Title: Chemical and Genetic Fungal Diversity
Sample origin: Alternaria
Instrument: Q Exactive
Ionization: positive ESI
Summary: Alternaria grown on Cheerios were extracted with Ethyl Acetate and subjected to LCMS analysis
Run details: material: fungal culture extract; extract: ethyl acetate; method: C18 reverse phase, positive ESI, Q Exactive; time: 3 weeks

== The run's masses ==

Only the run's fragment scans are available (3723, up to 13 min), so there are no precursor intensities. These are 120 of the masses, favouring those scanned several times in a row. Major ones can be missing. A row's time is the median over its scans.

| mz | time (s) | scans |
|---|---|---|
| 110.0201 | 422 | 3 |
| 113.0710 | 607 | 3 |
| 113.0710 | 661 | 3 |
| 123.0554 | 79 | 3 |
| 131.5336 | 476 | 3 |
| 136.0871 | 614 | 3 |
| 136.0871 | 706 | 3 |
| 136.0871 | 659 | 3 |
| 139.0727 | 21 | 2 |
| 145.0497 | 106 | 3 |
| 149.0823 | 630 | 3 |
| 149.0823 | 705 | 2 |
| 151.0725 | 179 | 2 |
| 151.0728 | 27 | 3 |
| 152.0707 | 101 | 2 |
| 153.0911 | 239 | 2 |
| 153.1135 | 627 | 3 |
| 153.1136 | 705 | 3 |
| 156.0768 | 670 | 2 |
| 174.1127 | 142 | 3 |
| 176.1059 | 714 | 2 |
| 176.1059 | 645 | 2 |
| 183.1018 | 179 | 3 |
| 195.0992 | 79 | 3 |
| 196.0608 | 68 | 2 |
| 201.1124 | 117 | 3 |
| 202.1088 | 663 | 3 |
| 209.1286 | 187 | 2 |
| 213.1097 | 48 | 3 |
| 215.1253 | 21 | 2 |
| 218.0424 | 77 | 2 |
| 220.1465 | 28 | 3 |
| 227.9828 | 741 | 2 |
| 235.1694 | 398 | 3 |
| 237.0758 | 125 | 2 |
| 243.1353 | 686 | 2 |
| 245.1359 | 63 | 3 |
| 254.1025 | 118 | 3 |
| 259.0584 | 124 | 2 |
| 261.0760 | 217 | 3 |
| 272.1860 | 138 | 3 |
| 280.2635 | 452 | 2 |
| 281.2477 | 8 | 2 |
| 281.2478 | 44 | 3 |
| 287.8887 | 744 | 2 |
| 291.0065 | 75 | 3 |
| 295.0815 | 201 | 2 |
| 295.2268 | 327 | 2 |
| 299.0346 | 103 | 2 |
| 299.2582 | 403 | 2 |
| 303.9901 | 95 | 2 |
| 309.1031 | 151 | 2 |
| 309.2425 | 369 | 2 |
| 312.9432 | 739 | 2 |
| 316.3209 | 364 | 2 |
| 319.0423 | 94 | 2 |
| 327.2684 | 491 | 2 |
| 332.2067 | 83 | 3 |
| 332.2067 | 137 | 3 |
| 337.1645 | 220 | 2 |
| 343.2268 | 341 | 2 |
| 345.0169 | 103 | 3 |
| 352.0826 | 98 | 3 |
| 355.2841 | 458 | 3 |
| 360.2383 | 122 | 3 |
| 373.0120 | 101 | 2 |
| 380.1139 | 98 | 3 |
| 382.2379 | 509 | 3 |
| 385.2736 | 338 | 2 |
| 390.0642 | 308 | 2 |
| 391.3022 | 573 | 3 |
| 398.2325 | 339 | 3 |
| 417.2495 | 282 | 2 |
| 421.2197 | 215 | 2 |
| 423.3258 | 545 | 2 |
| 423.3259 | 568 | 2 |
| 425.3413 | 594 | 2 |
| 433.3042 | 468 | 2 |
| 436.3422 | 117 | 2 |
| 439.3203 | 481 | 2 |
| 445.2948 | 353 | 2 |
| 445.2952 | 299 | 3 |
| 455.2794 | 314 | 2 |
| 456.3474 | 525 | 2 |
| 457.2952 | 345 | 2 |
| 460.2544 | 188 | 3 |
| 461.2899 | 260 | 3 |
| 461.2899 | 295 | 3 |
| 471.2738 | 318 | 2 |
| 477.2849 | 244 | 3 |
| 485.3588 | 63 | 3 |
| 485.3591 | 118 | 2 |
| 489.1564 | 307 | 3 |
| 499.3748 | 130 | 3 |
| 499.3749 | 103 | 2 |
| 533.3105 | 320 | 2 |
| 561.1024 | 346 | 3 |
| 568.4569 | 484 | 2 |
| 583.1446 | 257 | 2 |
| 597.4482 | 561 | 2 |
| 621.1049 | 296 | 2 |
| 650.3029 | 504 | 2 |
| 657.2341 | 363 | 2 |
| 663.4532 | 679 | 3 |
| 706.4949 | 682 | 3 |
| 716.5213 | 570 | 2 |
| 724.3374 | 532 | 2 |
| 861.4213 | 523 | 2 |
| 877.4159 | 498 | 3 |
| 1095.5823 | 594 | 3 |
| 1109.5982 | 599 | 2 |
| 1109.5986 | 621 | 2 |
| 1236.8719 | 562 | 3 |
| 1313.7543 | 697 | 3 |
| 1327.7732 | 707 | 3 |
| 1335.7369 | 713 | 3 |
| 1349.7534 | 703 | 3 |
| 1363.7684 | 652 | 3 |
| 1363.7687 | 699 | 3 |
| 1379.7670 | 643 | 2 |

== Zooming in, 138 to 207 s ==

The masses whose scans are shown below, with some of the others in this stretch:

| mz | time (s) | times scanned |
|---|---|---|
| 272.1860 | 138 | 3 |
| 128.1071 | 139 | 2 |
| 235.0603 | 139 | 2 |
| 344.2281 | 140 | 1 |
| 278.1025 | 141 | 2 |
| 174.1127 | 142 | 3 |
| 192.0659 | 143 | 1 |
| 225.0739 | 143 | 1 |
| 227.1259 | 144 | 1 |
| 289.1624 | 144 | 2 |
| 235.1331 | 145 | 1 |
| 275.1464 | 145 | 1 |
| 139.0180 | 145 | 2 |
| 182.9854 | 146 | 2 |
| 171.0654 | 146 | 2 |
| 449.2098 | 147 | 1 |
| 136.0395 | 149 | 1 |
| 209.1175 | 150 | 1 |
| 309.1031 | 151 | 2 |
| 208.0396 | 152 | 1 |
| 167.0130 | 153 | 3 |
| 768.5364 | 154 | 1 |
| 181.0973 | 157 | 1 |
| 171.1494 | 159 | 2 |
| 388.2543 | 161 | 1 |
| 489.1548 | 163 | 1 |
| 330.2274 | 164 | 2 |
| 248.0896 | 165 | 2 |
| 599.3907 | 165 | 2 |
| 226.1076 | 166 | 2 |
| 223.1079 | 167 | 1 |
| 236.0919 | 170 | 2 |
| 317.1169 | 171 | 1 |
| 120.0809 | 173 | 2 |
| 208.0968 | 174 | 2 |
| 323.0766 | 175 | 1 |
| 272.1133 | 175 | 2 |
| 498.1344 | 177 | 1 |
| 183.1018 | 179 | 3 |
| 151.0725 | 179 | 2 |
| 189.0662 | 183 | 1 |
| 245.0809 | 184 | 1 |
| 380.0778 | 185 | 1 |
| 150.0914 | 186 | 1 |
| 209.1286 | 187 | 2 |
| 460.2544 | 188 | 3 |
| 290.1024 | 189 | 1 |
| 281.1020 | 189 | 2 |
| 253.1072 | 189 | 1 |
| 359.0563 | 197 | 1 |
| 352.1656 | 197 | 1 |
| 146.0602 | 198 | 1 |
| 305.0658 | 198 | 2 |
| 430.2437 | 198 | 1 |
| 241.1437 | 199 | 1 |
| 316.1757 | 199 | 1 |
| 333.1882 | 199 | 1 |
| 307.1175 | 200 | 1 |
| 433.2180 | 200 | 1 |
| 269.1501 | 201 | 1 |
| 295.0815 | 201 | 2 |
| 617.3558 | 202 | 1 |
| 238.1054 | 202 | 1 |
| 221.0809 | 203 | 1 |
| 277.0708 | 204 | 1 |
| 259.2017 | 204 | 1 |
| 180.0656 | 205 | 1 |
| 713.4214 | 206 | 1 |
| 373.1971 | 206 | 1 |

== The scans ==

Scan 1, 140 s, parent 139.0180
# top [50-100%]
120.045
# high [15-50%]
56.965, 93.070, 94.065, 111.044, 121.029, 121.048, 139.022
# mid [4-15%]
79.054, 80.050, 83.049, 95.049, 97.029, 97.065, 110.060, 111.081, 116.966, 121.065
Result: No annotation.

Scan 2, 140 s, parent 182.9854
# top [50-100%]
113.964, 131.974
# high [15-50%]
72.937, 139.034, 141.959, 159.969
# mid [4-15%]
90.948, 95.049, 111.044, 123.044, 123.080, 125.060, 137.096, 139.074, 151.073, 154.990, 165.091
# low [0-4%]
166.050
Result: Likely iron adduct ion: FeC5H7N2O2+. This scan alone may not settle the call.

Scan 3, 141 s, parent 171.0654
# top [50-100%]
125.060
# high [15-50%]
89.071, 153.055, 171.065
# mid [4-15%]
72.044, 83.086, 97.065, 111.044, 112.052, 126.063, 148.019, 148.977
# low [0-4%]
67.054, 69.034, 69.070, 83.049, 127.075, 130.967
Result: Likely formula C8H10O4 ([M+H]+, ion C8H11O4+).
Fragment ions: 83.086 C6H11+ (C2O4 lost); 97.065 C6H9O+ (C2H2O3 lost); 111.044 C6H7O2+ (C2H4O2 lost); 125.060 C7H9O2+ (CH2O2 lost); 153.055 C8H9O3+ (H2O lost); 171.065 C8H11O4+ (precursor)
Chance of each structure for C8H10O4 [M+H]+: 0.15 Penicillic acid, C=C(C)C(=O)C(=CC(=O)O)OC; 0.06 5-hydroxy-4-methoxy-5-prop-1-en-2-ylfuran-2-one, C=C(C)C1(O)OC(=O)C=C1OC; 0.79 none of these

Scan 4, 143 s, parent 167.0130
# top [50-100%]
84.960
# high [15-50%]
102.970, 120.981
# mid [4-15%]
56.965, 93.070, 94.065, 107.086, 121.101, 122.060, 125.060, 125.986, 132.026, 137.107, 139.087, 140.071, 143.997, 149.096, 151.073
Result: Likely inorganic or metal-containing ion.

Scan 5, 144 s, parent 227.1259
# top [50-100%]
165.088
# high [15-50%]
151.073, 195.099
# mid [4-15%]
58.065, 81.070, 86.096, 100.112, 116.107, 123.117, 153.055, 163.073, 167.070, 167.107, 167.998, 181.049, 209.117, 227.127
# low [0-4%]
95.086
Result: Losses from the precursor: CH4O to 195.099. By mass alone: 153.055 C8H9O3+, 123.117 C9H15+, 116.107 C6H14NO+, 81.070 C6H9+, 58.065 C3H8N+.

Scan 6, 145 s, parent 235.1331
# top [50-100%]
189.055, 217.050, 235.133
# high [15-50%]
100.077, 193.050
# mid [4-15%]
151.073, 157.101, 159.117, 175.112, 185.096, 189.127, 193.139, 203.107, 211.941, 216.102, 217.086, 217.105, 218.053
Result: The ion is C14H19O3+. This scan alone may not settle the call. Some main peaks are unassigned, so the spectrum may be mixed.

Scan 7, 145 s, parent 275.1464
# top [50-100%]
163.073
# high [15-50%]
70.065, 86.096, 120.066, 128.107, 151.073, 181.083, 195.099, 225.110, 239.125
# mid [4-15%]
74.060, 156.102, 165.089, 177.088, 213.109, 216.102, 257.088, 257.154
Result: Tentative composition C9H19N6O4+.
Fragment ions: 70.065 C4H8N+; 74.060 C3H8NO+; 86.096 C5H12N+; 120.066 C4H10NO3+; 163.073 C6H7N6+; 165.089 C6H9N6+; 177.088 C7H9N6+; 181.083 C6H9N6O+; 195.099 C7H11N6O+; 213.109 C7H13N6O2+ (C2H6O2 lost); 225.110 C8H13N6O2+; 239.125 C9H15N6O2+ (2 H2O lost)
Chance of each structure for C9H18N6O4 [M+H]+: 0.09 COCN(CO)c1nc(N)nc(N(CO)COC)n1 (in silico); 0.07 COCN(COC)c1nc(N)nc(N(CO)CO)n1; 0.04 COCNc1nc(NCOC)nc(N(CO)CO)n1; 0.80 none of these

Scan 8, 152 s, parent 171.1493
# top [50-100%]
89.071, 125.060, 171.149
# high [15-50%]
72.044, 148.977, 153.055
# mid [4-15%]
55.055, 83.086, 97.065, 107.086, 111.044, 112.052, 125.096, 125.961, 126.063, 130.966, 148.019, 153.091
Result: The ion is C9H19N2O+. This scan alone may not settle the call.

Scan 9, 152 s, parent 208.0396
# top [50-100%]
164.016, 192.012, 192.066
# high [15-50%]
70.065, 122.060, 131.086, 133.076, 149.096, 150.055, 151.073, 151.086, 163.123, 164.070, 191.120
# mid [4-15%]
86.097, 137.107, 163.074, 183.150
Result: Likely calcium adduct ion: CaC7H10N3O2+. This scan alone may not settle the call.

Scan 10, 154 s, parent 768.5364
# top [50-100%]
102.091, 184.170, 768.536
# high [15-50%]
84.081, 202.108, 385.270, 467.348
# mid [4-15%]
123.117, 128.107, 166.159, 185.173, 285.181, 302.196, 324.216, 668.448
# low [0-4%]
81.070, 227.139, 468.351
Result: By mass alone: 166.159 C11H20N+, 128.107 C7H14NO+, 123.117 C9H15+, 102.091 C5H12NO+, 84.081 C5H10N+. Commonly read as 84.081 (lysine or pipecolate immonium), though other structures fit.

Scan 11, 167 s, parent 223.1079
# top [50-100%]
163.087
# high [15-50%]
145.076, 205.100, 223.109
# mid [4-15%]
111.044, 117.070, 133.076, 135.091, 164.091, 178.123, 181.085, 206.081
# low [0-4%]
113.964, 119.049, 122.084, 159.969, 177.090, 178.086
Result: Likely formula C11H14N2O3 ([M+H]+, ion C11H15N2O3+).
Fragment ions: 111.044 C6H7O2+; 117.070 C9H9+; 133.076 C8H9N2+ (C3H6O3 lost); 135.091 C8H11N2+ (C3H4O3 lost); 145.076 C9H9N2+ (C2H6O3 lost); 163.087 C9H11N2O+ (C2H4O2 lost); 181.085 C10H13O3+ (CH2N2 lost); 206.081 C11H12NO3+ (NH3 lost); 223.109 C11H15N2O3+ (precursor)

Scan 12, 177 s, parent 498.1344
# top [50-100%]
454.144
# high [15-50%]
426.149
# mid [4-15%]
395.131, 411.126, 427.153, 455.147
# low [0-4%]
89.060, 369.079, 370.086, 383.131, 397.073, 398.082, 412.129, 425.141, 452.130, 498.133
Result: Losses from the precursor: CO2 to 454.144. Tentative formulas, best first: C32H20NO5+ 0.72. Assuming C32H20NO5+: fragment formulas: 454.144 C31H20NO3+, 426.149 C30H20NO2+.

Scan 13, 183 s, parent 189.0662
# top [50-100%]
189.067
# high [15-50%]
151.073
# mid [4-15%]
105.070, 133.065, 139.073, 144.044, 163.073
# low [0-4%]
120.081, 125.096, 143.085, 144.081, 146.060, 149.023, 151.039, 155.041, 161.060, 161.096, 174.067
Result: Losses from the precursor: HNCO to 146.060, CH3NO to 144.044. By mass alone: 125.096 C8H13O+, 105.070 C8H9+.

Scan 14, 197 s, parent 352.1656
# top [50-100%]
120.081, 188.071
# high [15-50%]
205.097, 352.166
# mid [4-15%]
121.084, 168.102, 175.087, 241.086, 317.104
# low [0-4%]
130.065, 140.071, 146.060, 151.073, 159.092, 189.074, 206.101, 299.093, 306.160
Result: H-phe-trp-oh, C20H21N3O3, [M+H]+, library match (level 2). SMILES c1(CC(NC(=O)C(N)Cc2ccccc2)C(=O)O)c[nH]c2ccccc12.
Fragment ions: 120.081 C8H10N+ phenylalanine immonium; 130.065 C9H8N+ indolylmethyl (quinolinium); 146.060 C9H8NO+; 159.092 C10H11N2+ tryptophan immonium; 175.087 C10H11N2O+; 188.071 C11H10NO2+ from *C(Cc1c[nH]c2ccccc12)C(=O)O; 205.097 C11H13N2O2+ from *NC(Cc1c[nH]c2ccccc12)C(=O)O; 306.160 C19H20N3O+ (CH2O2 lost); 352.166 C20H22N3O3+ (precursor)

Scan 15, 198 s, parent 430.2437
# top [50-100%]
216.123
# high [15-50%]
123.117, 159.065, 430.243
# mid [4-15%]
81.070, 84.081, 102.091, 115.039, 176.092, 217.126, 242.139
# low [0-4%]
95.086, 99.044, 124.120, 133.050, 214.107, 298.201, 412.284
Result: The ion is C21H36NO8+.
Fragment ions: 81.070 C6H9+; 84.081 C5H10N+; 102.091 C5H12NO+; 115.039 C5H7O3+; 123.117 C9H15+; 159.065 C7H11O4+; 176.092 C7H14NO4+; 216.123 C10H18NO4+; 242.139 C12H20NO4+; 430.243 C21H36NO8+ (precursor)

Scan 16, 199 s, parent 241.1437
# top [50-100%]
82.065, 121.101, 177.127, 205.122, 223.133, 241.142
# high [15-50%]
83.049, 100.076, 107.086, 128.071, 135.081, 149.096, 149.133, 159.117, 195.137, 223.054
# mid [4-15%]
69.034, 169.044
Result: Likely formula C13H20O4 ([M+H]+, ion C13H21O4+).
Fragment ions: 69.034 C4H5O+; 83.049 C5H7O+; 107.086 C8H11+; 121.101 C9H13+; 135.081 C9H11O+; 149.096 C10H13O+ (C3H8O3 lost); 149.133 C11H17+ (C2H4O4 lost); 159.117 C12H15+; 177.127 C12H17O+ (CH2O2 + H2O lost); 195.137 C12H19O2+ (CH2O2 lost); 205.122 C13H17O2+ (2 H2O lost); 223.133 C13H19O3+ (H2O lost); 241.142 C13H21O4+ (precursor)

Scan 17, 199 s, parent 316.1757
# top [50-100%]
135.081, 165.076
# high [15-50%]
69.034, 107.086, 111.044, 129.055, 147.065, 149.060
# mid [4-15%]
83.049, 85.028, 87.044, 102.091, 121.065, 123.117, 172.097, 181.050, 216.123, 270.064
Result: The ion is C15H26NO6+.
Fragment ions: 69.034 C4H5O+; 83.049 C5H7O+; 85.028 C4H5O2+; 87.044 C4H7O2+; 107.086 C8H11+; 111.044 C6H7O2+; 121.065 C8H9O+; 123.117 C9H15+; 129.055 C6H9O3+; 135.081 C9H11O+; 147.065 C6H11O4+; 149.060 C9H9O2+; 165.076 C6H13O5+; 172.097 C8H14NO3+; 216.123 C10H18NO4+

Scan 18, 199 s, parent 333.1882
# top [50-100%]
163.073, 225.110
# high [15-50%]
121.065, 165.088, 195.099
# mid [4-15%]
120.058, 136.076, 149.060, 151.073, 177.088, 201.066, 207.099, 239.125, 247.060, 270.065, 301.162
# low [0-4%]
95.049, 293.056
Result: Likely formula C12H24N6O5 ([M+H]+, ion C12H25N6O5+).
Fragment ions: 121.065 C8H9O+; 136.076 C8H10NO+; 163.073 C6H7N6+; 165.088 C6H9N6+; 177.088 C7H9N6+; 239.125 C9H15N6O2+; 301.162 C11H21N6O4+ (CH4O lost)
Chance of each structure for C12H24N6O5 [M+H]+: 0.47 COCN(COC)c1nc(NCO)nc(N(COC)COC)n1; 0.30 COCNc1nc(N(CO)COC)nc(N(COC)COC)n1; 0.23 none of these

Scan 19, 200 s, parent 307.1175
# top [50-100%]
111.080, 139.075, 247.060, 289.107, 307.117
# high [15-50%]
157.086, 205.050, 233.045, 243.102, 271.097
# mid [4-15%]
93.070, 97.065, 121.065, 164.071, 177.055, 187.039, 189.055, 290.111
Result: The ion is C16H19O6+.
Fragment ions: 93.070 C7H9+; 97.065 C6H9O+; 111.080 C7H11O+; 121.065 C8H9O+; 139.075 C8H11O2+; 157.086 C8H13O3+; 177.055 C10H9O3+; 187.039 C11H7O3+; 189.055 C11H9O3+; 205.050 C11H9O4+; 233.045 C12H9O5+ (C4H10O lost); 243.102 C15H15O3+ (CH2O2 + H2O lost); 247.060 C13H11O5+ (C3H8O lost); 271.097 C16H15O4+ (2 H2O lost); 289.107 C16H17O5+ (H2O lost); 307.117 C16H19O6+ (precursor)

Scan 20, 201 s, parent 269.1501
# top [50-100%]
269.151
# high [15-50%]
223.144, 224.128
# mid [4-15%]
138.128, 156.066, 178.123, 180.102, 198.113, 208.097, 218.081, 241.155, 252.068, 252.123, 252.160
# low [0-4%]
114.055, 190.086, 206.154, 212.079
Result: Tentative composition C13H21N2O4+.
Fragment ions: 114.055 C5H8NO2+; 138.128 C9H16N+; 156.066 C7H10NO3+; 178.123 C11H16NO+ (C2H5NO3 lost); 180.102 C10H14NO2+ (C3H7NO2 lost); 190.086 C11H12NO2+; 198.113 C10H16NO3+ (C3H5NO lost); 208.097 C11H14NO3+ (C2H7NO lost); 212.079 C9H12N2O4+•; 223.144 C12H19N2O2+ (CH2O2 lost); 224.128 C12H18NO3+ (CH3NO lost); 241.155 C12H21N2O3+ (CO lost); 252.123 C13H18NO4+ (NH3 lost); 269.151 C13H21N2O4+ (precursor)

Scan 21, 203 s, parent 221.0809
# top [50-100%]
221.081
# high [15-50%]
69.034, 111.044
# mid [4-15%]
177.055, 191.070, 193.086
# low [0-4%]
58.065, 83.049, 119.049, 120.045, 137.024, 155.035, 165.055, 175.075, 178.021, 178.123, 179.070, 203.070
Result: The ion is C12H13O4+.
Fragment ions: 69.034 C4H5O+; 83.049 C5H7O+; 111.044 C6H7O2+; 119.049 C8H7O+; 137.024 C7H5O3+ (C5H8O lost); 155.035 C7H7O4+ (C5H6 lost); 165.055 C9H9O3+ (C3H4O lost); 175.075 C11H11O2+ (CH2O2 lost); 177.055 C10H9O3+ (C2H4O lost); 179.070 C10H11O3+ (C2H2O lost); 191.070 C11H11O3+ (CH2O lost); 193.086 C11H13O3+ (CO lost); 203.070 C12H11O3+ (H2O lost); 221.081 C12H13O4+ (precursor)

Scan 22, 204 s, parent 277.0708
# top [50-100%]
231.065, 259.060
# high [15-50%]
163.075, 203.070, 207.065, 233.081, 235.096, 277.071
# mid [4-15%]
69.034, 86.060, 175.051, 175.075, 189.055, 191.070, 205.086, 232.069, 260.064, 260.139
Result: The ion is C14H13O6+.
Fragment ions: 69.034 C4H5O+; 163.075 C10H11O2+; 175.075 C11H11O2+; 189.055 C11H9O3+ (C3H4O3 lost); 191.070 C11H11O3+ (C3H2O3 lost); 203.070 C12H11O3+ (C2H2O3 lost); 205.086 C12H13O3+ (C2O3 lost); 207.065 C11H11O4+ (C3H2O2 lost); 231.065 C13H11O4+ (CH2O2 lost); 233.081 C13H13O4+ (CO2 lost); 259.060 C14H11O5+ (H2O lost); 277.071 C14H13O6+ (precursor)

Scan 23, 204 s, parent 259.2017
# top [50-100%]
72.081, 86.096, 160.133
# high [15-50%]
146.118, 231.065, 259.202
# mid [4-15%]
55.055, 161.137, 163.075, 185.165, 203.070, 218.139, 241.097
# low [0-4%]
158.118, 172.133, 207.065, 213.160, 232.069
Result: Likely formula C13H26N2O3 ([M+H]+, ion C13H27N2O3+). Likely class: Carboxylic acids and derivatives.
Fragment ions: 55.055 C4H7+; 72.081 C4H10N+; 86.096 C5H12N+; 146.118 C7H16NO2+; 160.133 C8H18NO2+ (C5H9NO lost); 185.165 C10H21N2O+ (C3H6O2 lost); 259.202 C13H27N2O3+ (precursor)
Chance of each structure for C13H26N2O3 [M+H]+: 0.13 CCOC(=O)C(NC(=O)C(N)C(C)C)C(C)CC (in silico); 0.87 none of these

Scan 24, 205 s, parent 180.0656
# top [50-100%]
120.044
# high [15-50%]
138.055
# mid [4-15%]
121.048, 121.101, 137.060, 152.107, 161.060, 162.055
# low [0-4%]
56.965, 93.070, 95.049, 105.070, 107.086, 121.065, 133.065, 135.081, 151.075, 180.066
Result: Likely formula C9H9NO3 ([M+H]+, ion C9H10NO3+).
Fragment ions: 120.044 C7H6NO+ (C2H4O2 lost); 137.060 C8H9O2+ (HNCO lost); 138.055 C7H8NO2+ (C2H2O lost); 162.055 C9H8NO2+ (H2O lost); 180.066 C9H10NO3+ (precursor)
Chance of each structure for C9H9NO3 [M+H]+: 0.52 N-Acetylanthranilic acid, CC(=O)Nc1ccccc1C(=O)O; 0.07 1-(3-hydroxy-3H-2,1-benzoxazol-1-yl)ethanone, CC(=O)N1OC(O)c2ccccc21; 0.41 none of these

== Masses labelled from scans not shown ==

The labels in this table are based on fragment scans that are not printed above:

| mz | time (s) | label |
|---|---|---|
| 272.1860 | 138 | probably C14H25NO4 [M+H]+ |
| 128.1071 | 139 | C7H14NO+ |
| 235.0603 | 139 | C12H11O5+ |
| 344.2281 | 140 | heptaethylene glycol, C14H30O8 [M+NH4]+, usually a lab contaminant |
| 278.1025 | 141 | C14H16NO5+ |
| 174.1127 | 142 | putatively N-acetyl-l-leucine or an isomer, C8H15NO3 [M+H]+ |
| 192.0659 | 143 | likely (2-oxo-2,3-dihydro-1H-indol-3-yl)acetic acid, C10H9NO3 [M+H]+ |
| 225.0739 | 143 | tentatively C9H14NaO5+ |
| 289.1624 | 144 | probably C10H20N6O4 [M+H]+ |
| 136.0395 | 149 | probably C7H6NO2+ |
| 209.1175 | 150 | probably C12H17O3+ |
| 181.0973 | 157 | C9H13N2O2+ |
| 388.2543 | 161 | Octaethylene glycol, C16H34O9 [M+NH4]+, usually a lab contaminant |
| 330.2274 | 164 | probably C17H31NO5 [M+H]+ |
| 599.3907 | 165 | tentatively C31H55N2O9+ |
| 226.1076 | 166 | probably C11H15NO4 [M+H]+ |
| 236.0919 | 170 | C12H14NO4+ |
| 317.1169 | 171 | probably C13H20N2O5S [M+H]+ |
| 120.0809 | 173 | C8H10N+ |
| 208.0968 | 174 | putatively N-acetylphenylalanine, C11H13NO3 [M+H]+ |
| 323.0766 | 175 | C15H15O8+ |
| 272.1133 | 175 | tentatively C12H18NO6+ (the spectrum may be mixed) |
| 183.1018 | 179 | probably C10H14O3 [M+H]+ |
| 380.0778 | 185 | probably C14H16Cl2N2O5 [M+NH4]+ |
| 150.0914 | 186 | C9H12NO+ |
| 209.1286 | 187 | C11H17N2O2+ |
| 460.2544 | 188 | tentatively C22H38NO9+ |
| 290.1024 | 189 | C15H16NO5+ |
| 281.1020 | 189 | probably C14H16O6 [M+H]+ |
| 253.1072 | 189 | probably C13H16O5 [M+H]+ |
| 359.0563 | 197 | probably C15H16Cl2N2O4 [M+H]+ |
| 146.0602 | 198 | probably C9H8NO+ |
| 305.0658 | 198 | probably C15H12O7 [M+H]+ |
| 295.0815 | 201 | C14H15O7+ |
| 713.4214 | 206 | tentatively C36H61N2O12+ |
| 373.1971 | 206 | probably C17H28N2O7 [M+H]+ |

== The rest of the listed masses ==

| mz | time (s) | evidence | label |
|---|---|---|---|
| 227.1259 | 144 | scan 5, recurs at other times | not assigned (perhaps background, or a peak's tail) |
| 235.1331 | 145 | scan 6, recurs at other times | probably C14H19O3+ (the spectrum may be mixed) (perhaps background, or a peak's tail) |
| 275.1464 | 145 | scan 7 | tentatively C9H19N6O4+ |
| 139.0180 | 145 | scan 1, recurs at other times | not assigned (perhaps background, or a peak's tail) |
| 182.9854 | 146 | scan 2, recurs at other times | probably an iron adduct ion (perhaps background, or a peak's tail) |
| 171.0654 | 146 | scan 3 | probably C8H10O4 [M+H]+ |
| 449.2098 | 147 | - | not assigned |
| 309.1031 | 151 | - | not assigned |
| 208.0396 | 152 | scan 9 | probably a calcium adduct ion |
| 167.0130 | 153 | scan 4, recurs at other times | probably an inorganic or metal-containing ion (perhaps background, or a peak's tail) |
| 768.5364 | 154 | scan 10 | not assigned |
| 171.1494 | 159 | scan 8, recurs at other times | probably C9H19N2O+ (perhaps background, or a peak's tail) |
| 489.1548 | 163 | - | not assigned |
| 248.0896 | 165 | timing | probably [M+Na]+ of the molecule that gives 226.1076 (C11H15NO4) |
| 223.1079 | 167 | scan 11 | probably C11H14N2O3 [M+H]+ |
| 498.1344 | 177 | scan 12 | not assigned |
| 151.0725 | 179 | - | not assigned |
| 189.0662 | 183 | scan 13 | not assigned |
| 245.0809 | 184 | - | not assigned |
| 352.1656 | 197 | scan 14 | putatively H-phe-trp-oh, C20H21N3O3 [M+H]+ |
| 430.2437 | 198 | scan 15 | C21H36NO8+ |
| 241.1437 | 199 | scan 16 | probably C13H20O4 [M+H]+ |
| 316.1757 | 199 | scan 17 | C15H26NO6+ |
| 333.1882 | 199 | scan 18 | probably C12H24N6O5 [M+H]+ |
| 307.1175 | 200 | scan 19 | C16H19O6+ |
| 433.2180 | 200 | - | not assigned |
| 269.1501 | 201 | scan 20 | tentatively C13H21N2O4+ |
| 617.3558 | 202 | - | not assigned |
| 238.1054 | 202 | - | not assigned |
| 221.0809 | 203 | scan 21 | C12H13O4+ |
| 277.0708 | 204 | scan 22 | C14H13O6+ |
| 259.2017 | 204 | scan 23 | probably C13H26N2O3 [M+H]+ |
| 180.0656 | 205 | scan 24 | probably C9H9NO3 [M+H]+ |

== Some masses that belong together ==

- At 166 s, 2 masses probably come from one molecule, C11H15NO4: 226.1076 [M+H]+ and 248.0896 [M+Na]+.